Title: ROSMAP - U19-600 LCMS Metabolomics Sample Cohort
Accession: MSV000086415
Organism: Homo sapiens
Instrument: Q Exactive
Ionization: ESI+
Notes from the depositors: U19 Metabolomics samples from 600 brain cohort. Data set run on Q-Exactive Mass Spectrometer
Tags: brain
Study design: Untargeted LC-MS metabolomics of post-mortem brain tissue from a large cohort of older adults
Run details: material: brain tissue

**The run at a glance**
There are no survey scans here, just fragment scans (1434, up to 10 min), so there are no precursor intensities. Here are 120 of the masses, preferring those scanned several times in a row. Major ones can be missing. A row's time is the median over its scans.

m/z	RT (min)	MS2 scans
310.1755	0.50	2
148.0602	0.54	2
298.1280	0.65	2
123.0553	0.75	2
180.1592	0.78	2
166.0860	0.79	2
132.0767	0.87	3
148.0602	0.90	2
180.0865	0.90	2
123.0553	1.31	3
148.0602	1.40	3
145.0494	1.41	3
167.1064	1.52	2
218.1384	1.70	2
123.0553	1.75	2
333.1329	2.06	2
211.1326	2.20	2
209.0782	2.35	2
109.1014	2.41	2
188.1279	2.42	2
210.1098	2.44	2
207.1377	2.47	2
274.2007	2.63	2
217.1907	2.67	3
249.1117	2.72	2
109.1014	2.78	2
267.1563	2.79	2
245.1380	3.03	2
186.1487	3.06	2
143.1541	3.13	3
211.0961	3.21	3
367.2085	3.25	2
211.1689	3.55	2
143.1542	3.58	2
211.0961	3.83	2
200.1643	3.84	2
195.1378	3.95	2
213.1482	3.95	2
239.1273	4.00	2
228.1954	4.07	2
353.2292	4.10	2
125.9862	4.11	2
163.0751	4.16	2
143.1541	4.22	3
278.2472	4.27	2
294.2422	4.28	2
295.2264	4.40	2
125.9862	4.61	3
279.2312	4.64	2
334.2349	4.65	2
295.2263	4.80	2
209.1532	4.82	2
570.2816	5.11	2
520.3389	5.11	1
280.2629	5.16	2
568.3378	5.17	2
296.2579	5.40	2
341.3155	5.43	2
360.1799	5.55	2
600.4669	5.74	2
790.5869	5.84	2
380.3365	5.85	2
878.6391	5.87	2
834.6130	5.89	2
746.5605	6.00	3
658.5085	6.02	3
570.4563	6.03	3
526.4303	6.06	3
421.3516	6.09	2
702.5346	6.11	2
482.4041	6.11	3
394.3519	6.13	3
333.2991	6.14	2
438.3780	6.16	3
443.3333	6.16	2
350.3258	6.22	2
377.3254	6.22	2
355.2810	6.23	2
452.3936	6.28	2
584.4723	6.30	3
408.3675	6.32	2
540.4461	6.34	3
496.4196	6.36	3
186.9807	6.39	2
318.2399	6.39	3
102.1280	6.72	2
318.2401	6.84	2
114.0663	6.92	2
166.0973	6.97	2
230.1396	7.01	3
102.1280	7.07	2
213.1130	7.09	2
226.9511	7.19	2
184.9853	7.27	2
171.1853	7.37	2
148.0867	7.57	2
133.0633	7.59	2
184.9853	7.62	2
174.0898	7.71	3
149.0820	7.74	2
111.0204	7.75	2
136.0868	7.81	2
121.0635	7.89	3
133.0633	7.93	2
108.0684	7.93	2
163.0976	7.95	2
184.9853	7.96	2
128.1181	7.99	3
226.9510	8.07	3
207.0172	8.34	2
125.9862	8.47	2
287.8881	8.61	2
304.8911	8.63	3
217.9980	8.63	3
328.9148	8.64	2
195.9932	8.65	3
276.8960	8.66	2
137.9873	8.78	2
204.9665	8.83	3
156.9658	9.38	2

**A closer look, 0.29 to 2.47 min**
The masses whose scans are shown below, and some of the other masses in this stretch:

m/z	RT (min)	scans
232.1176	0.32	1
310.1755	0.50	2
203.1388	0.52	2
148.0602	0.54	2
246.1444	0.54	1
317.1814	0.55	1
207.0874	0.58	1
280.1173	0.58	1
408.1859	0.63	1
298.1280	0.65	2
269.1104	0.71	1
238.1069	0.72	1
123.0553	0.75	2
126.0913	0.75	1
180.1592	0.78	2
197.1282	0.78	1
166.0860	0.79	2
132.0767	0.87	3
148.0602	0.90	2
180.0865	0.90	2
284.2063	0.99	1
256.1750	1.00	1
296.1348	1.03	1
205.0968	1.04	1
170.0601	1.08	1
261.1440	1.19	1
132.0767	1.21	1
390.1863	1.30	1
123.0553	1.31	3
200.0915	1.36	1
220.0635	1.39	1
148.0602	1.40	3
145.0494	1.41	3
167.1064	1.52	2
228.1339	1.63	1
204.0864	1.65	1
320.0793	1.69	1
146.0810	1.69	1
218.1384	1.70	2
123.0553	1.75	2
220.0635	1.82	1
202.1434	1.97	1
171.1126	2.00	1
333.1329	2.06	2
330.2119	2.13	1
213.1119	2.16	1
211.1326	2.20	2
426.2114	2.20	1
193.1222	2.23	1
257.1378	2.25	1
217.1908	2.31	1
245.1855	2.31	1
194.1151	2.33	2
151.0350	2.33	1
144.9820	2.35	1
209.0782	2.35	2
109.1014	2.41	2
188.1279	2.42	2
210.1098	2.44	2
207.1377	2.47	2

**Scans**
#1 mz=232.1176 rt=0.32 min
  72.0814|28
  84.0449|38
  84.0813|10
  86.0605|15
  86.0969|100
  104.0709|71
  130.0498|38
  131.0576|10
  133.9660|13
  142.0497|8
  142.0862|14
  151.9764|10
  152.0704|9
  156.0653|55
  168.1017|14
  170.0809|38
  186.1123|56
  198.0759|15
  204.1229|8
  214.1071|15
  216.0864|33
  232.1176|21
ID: C10H18NO5+; most likely C10H17NO5 as [M+H]+. No structure assigned. Likely class: Carboxylic acids and derivatives.
Annotated peaks:
72.0814 = C4H10N+
84.0449 = C4H6NO+
84.0813 = C5H10N+
86.0605 = C4H8NO+
86.0969 = C5H12N+
104.0709 = C4H10NO2+
130.0498 = C5H8NO3+
142.0497 = C6H8NO3+
142.0862 = C7H12NO2+
152.0704 = C8H10NO2+
156.0653 = C7H10NO3+
168.1017 = C9H14NO2+
170.0809 = C8H12NO3+
186.1123 = C9H16NO3+
198.0759 = C9H12NO4+
204.1229 = C9H18NO4+
214.1071 = C10H16NO4+
216.0864 = C9H14NO5+
232.1176 = precursor

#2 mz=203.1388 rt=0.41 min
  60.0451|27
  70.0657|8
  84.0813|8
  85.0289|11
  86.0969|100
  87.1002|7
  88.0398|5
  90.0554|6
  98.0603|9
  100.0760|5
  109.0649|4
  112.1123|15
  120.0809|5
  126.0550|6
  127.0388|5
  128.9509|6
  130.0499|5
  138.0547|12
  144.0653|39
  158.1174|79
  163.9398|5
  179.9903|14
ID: C9H19N2O3+; most likely C9H18N2O3 as [M+H]+. No structure assigned. Likely class: Carboxylic acids and derivatives.
Annotated peaks:
60.0451 = C2H6NO+
70.0657 = C4H8N+
84.0813 = C5H10N+
85.0289 = C4H5O2+
86.0969 = C5H12N+
88.0398 = C3H6NO2+
90.0554 = C3H8NO2+
98.0603 = C5H8NO+
100.0760 = C5H10NO+
109.0649 = C7H9O+
112.1123 = C7H14N+
120.0809 = C8H10N+
126.0550 = C6H8NO2+
130.0499 = C5H8NO3+
144.0653 = C6H10NO3+
158.1174 = C8H16NO2+
Candidates for C9H18N2O3 [M+H]+, with the chance of each:
Leu-ala, CC(C)CC(N)C(=O)NC(C)C(=O)O: 0.21
H-ile-ala-oh, CCC(C)C(N)C(=O)NC(C)C(=O)O: 0.06
something else: 0.73

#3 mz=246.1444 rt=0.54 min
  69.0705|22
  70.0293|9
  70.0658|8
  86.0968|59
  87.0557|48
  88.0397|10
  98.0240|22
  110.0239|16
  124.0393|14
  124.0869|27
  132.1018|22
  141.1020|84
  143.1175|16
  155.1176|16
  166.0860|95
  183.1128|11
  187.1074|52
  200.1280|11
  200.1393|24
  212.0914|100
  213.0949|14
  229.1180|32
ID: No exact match. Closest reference: aspartylleucine, CC(C)CC(NC(=O)C(N)CC(=O)O)C(=O)O ([M+H]+ 247.1288), shifted by -0.9840 (+HN -O). Likely C10H19N3O4, observed as [M+H]+. The formula is firmer than the structure.
Annotated peaks:
69.0705 = C5H9+
70.0293 = C3H4NO+
70.0658 = C4H8N+
86.0968 = C5H12N+
87.0557 = C3H7N2O+
88.0397 = C3H6NO2+
98.0240 = C4H4NO2+
110.0239 = C5H4NO2+
124.0393 = C6H6NO2+
132.1018 = C6H14NO2+
141.1020 = C7H13N2O+
143.1175 = C7H15N2O+
155.1176 = C8H15N2O+
166.0860 = C9H12NO2+
183.1128 = C9H15N2O2+
187.1074 = C8H15N2O3+
200.1393 = C9H18N3O2+
229.1180 = C10H17N2O4+

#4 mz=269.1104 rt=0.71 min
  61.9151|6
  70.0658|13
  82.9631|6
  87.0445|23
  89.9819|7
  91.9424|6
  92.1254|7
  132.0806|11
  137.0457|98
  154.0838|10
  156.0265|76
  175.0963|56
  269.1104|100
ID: C10H18N2NaO5+; most likely C10H18N2O5 as [M+Na]+. No structure assigned. Likely class: Carboxylic acids and derivatives.
Annotated peaks:
70.0658 = C4H8N+
87.0445 = C4H7O2+
89.9819 = CNO4+
132.0806 = C9H10N+
154.0838 = C6H13NNaO2+
156.0265 = C4H7NNaO4+
175.0963 = C8H15O4+
269.1104 = precursor
Candidates for C10H18N2O5 [M+Na]+, with the chance of each:
Ile-Asp, CCC(C)C(N)C(=O)NC(CC(=O)O)C(=O)O: 0.07
aspartylleucine, CC(C)CC(NC(=O)C(N)CC(=O)O)C(=O)O: 0.06
Leu-Asp, CC(C)CC(N)C(=O)NC(CC(=O)O)C(=O)O: 0.03
something else: 0.84

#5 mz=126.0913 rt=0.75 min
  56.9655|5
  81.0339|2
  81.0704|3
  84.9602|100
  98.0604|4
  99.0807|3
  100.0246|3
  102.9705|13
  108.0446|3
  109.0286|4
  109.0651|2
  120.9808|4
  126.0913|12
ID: Ion formula C7H12NO+; adduct and structure open. Possibly formed in the source. Some main peaks are unassigned, so the spectrum may be mixed.

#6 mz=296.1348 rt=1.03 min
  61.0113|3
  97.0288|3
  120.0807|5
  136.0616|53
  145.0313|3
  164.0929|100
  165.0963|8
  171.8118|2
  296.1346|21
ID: C12H18N5O4+; most likely C12H17N5O4 as [M+H]+. No structure assigned. Likely class: Purine nucleosides.
Annotated peaks:
120.0807 = C8H10N+
136.0616 = C5H6N5+
164.0929 = C7H10N5+
296.1346 = precursor
Candidates for C12H17N5O4 [M+H]+, with the chance of each:
n6-ethyladenosine, CCNc1ncnc2c1ncn2C1OC(CO)C(O)C1O: 0.38
something else: 0.62

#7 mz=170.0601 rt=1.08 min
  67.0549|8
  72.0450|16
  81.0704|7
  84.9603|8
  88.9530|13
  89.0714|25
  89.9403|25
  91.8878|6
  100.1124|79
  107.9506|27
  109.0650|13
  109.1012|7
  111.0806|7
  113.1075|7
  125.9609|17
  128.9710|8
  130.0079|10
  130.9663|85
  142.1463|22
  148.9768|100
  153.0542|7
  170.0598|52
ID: Low-mass fragments fit 89.0714 C3H9N2O+.

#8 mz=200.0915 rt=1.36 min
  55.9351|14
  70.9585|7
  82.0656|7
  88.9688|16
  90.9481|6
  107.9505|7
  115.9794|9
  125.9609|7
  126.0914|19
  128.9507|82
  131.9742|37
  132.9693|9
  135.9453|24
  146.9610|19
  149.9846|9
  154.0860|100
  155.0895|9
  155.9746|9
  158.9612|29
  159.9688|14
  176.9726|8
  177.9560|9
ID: Best ion formula, uncertain: C9H14NO4+. This ion alone may not settle the call. Some main peaks are unassigned, so the spectrum may be mixed.

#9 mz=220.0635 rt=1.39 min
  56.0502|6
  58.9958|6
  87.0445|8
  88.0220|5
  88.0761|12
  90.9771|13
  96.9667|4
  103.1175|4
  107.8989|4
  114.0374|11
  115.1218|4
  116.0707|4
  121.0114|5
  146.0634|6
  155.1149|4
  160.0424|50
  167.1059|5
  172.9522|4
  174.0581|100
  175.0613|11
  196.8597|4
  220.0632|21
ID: C8H14NO4S+; most likely C8H13NO4S as [M+H]+. No structure assigned. Likely class: Carboxylic acids and derivatives.
Annotated peaks:
56.0502 = C3H6N+
58.9958 = C2H3S+
87.0445 = C4H7O2+
88.0220 = C3H6NS+
88.0761 = C4H10NO+
114.0374 = C5H8NS+
116.0707 = C5H10NO2+
121.0114 = C7H5S+
146.0634 = C6H12NOS+
160.0424 = C6H10NO2S+
174.0581 = C7H12NO2S+
220.0632 = precursor
Candidates for C8H13NO4S [M+H]+, with the chance of each:
COC(=O)C(C)N1CSCC1C(=O)O (in silico): 0.16
something else: 0.84

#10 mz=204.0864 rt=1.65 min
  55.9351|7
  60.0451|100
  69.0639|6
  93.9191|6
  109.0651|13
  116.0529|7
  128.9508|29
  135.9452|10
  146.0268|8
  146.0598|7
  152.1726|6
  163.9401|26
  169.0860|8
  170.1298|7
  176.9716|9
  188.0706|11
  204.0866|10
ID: Best ion formula, uncertain: C8H14NO5+. The call may need more than this one scan.
Annotated peaks:
60.0451 = C2H6NO+
109.0651 = C7H9O+
204.0866 = precursor

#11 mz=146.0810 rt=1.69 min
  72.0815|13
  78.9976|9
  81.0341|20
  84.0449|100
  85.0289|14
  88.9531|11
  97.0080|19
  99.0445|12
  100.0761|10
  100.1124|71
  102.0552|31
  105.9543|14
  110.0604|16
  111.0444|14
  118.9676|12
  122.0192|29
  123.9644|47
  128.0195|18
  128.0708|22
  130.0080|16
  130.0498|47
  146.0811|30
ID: C6H12NO3+; most likely C6H11NO3 as [M+H]+. No structure assigned.
Annotated peaks:
72.0815 = C4H10N+
81.0341 = C5H5O+
84.0449 = C4H6NO+
85.0289 = C4H5O2+
99.0445 = C5H7O2+
100.0761 = C5H10NO+
102.0552 = C4H8NO2+
110.0604 = C6H8NO+
111.0444 = C6H7O2+
128.0708 = C6H10NO2+
130.0498 = C5H8NO3+
146.0811 = precursor

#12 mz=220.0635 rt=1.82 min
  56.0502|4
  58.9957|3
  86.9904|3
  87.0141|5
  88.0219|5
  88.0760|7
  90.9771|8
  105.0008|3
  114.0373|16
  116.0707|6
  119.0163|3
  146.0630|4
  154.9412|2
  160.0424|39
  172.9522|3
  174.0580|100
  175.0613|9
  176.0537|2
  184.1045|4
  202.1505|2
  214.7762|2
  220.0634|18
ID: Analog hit: a known compound | CC(NC(CCS)C(=O)O)C(=O)O | [M+H]+ | delta +12.0000 | +C. Likely C8H13NO4S, observed as [M+H]+. The scaffold is a hypothesis.
Annotated peaks:
58.9957 = C2H3S+
86.9904 = C3H3OS+
88.0219 = C3H6NS+
105.0008 = C3H5O2S+
114.0373 = C5H8NS+
116.0707 = C5H10NO2+
119.0163 = C4H7O2S+
160.0424 = C6H10NO2S+
174.0580 = C7H12NO2S+
220.0634 = precursor

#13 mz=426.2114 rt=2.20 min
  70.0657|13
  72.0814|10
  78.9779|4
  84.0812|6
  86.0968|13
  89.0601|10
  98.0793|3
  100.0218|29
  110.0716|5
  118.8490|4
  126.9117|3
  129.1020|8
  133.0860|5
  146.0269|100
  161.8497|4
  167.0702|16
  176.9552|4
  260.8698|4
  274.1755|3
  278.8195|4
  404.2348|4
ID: Best ion formula, uncertain: C21H32NO8+. This scan alone may not settle the call. Some main peaks are unassigned, so the spectrum may be mixed.

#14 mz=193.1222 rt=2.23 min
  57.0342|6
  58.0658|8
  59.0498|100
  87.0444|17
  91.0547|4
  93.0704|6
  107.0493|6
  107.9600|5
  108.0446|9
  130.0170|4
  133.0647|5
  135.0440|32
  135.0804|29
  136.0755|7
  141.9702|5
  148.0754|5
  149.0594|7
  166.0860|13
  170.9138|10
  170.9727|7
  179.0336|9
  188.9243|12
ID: C12H17O2+; most likely C12H16O2 as [M+H]+. No structure assigned.
Annotated peaks:
57.0342 = C3H5O+
59.0498 = C3H7O+
87.0444 = C4H7O2+
91.0547 = C7H7+
93.0704 = C7H9+
107.0493 = C7H7O+
133.0647 = C9H9O+
135.0440 = C8H7O2+
135.0804 = C9H11O+
149.0594 = C9H9O2+
Candidates for C12H16O2 [M+H]+, with the chance of each:
4-Methyl-2-(1-phenylethyl)-1,3-dioxolane, CC1COC(C(C)c2ccccc2)O1: 0.38
something else: 0.62

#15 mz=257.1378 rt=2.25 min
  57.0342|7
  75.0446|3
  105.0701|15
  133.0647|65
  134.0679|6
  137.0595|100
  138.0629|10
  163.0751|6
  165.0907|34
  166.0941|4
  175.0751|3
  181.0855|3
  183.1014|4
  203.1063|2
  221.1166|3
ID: Tentatively 2-[4-(3-Hydroxypropyl)-2-methoxyphenoxy]-1,3-propanediol, COc1cc(CCCO)ccc1OC(CO)CO (C13H20O5, [M+H]+). Likely class: Phenol ethers.
Annotated peaks:
57.0342 = C3H5O+
105.0701 = C8H9+
133.0647 = C9H9O+
137.0595 = C8H9O2+
163.0751 = C10H11O2+
165.0907 = C10H13O2+
183.1014 = C10H15O3+
Candidates for C13H20O5 [M+H]+, with the chance of each:
2-[4-(3-Hydroxypropyl)-2-methoxyphenoxy]-1,3-propanediol, COc1cc(CCCO)ccc1OC(CO)CO: 0.64
something else: 0.36

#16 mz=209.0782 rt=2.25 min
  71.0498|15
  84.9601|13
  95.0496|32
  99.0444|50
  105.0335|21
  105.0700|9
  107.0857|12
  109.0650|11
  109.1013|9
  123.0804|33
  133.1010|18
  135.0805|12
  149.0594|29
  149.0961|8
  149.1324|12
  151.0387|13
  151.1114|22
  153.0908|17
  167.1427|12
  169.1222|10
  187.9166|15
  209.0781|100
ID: Low-mass fragments fit 151.0387 C8H7O3+, 123.0804 C8H11O+, 109.1013 C8H13+, 109.0650 C7H9O+, 107.0857 C8H11+, 99.0444 C5H7O2+, 95.0496 C6H7O+.

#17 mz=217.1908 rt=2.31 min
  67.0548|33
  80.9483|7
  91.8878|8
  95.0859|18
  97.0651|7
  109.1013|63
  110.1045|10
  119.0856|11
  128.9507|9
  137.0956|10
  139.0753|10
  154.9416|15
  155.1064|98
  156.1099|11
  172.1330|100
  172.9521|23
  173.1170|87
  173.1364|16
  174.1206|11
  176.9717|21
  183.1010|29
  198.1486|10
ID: Best ion formula, uncertain: C11H25N2O2+. This ion alone may not settle the call. Some main peaks are unassigned, so the spectrum may be mixed.

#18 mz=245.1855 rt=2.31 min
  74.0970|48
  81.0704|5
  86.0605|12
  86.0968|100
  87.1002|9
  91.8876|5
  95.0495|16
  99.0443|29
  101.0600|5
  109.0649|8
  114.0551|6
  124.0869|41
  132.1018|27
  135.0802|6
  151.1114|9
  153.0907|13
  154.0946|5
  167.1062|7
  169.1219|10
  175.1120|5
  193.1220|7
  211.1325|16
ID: Best ion formula, uncertain: C12H25N2O3+.
Annotated peaks:
74.0970 = C4H12N+
81.0704 = C6H9+
86.0605 = C4H8NO+
86.0968 = C5H12N+
95.0495 = C6H7O+
99.0443 = C5H7O2+
101.0600 = C5H9O2+
109.0649 = C7H9O+
114.0551 = C5H8NO2+
132.1018 = C6H14NO2+
135.0802 = C9H11O+
151.1114 = C10H15O+
153.0907 = C9H13O2+
167.1062 = C10H15O2+
169.1219 = C10H17O2+

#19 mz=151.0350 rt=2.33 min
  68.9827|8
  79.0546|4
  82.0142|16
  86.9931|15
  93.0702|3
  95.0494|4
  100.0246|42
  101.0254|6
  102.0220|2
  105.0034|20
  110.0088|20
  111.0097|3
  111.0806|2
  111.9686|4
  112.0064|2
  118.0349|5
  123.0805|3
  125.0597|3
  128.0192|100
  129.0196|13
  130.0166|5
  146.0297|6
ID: Likely magnesium adduct ion: MgC5H7N2O2+.

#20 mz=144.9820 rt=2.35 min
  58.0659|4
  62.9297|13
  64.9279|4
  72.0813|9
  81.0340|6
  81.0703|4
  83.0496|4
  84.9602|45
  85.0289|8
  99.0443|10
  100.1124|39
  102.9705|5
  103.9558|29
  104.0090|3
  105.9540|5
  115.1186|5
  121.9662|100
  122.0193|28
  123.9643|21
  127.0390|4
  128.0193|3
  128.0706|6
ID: Likely inorganic or metal-containing ion. This scan alone may not settle the call.

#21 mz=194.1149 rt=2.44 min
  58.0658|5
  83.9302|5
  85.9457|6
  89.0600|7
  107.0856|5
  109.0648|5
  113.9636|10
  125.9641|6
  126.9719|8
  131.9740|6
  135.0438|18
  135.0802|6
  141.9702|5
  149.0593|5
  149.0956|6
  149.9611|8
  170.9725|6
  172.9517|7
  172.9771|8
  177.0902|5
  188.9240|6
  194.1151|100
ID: Likely inorganic or metal-containing ion. This scan alone may not settle the call.

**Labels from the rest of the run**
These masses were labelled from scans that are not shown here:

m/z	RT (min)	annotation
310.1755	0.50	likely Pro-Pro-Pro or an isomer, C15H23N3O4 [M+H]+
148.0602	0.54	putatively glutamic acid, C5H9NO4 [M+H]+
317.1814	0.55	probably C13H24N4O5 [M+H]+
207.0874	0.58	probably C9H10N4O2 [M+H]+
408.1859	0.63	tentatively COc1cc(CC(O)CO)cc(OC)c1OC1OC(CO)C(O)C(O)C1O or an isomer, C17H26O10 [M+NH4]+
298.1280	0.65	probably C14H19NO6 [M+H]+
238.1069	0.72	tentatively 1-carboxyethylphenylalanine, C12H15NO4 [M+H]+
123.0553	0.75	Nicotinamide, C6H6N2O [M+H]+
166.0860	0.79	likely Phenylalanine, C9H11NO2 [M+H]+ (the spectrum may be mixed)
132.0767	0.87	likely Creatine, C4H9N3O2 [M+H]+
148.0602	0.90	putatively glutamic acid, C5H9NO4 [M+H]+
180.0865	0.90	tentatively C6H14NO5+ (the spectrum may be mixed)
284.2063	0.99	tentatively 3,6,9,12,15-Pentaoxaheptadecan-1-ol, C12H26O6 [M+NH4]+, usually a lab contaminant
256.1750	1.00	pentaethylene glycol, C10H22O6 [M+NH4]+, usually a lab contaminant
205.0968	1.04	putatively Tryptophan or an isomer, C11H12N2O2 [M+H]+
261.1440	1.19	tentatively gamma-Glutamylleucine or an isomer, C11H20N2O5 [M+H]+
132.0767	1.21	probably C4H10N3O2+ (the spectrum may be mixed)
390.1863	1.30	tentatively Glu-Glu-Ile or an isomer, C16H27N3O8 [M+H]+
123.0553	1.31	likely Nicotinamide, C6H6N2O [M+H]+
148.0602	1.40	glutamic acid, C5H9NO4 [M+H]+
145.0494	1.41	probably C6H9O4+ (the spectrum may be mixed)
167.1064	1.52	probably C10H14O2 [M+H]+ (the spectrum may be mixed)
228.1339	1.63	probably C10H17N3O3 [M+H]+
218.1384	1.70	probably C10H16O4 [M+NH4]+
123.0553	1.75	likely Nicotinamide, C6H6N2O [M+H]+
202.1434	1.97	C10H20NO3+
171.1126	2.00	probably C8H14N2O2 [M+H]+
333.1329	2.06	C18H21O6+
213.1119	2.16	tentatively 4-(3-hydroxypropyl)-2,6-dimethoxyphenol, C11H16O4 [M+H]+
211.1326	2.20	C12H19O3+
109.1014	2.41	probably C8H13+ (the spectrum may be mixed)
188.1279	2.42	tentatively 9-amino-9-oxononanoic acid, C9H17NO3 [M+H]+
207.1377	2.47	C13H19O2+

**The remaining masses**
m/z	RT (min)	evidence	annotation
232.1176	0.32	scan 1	probably C10H17NO5 [M+H]+
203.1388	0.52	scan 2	probably C9H18N2O3 [M+H]+
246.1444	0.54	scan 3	probably C10H19N3O4 [M+H]+
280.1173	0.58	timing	probably [M+H-H2O]+ of the molecule that gives 298.1280 (C14H19NO6)
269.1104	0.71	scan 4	probably C10H18N2O5 [M+Na]+
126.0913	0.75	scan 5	probably C7H12NO+ (the spectrum may be mixed)
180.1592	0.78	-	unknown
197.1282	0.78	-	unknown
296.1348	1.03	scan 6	probably C12H17N5O4 [M+H]+
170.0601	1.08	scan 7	unknown
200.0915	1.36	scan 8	tentatively C9H14NO4+ (the spectrum may be mixed)
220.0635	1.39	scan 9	probably C8H13NO4S [M+H]+
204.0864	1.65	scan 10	tentatively C8H14NO5+
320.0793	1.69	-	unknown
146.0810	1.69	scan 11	probably C6H11NO3 [M+H]+
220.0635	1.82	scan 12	probably C8H13NO4S [M+H]+
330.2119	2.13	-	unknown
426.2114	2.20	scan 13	tentatively C21H32NO8+ (the spectrum may be mixed)
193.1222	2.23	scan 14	probably C12H16O2 [M+H]+
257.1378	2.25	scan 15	tentatively 2-[4-(3-Hydroxypropyl)-2-methoxyphenoxy]-1,3-propanediol, C13H20O5 [M+H]+
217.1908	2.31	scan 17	tentatively C11H25N2O2+ (the spectrum may be mixed)
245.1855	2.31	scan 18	tentatively C12H25N2O3+
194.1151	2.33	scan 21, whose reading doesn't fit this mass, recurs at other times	unknown (perhaps background, or a peak's tail)
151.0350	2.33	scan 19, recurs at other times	probably a magnesium adduct ion (perhaps background, or a peak's tail)
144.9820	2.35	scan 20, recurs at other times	probably an inorganic or metal-containing ion (perhaps background, or a peak's tail)
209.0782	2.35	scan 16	unknown
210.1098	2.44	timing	probably [M+Na]+ of the molecule that gives 188.1279 (tentatively 9-amino-9-oxononanoic acid)

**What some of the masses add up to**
- At 0.65 min, 2 masses probably come from one molecule, C14H19NO6: 298.1280 [M+H]+ and 280.1173 [M+H-H2O]+.
- At 2.42 min, 2 masses probably come from one molecule, tentatively 9-amino-9-oxononanoic acid (C9H17NO3): 188.1279 [M+H]+ and 210.1098 [M+Na]+.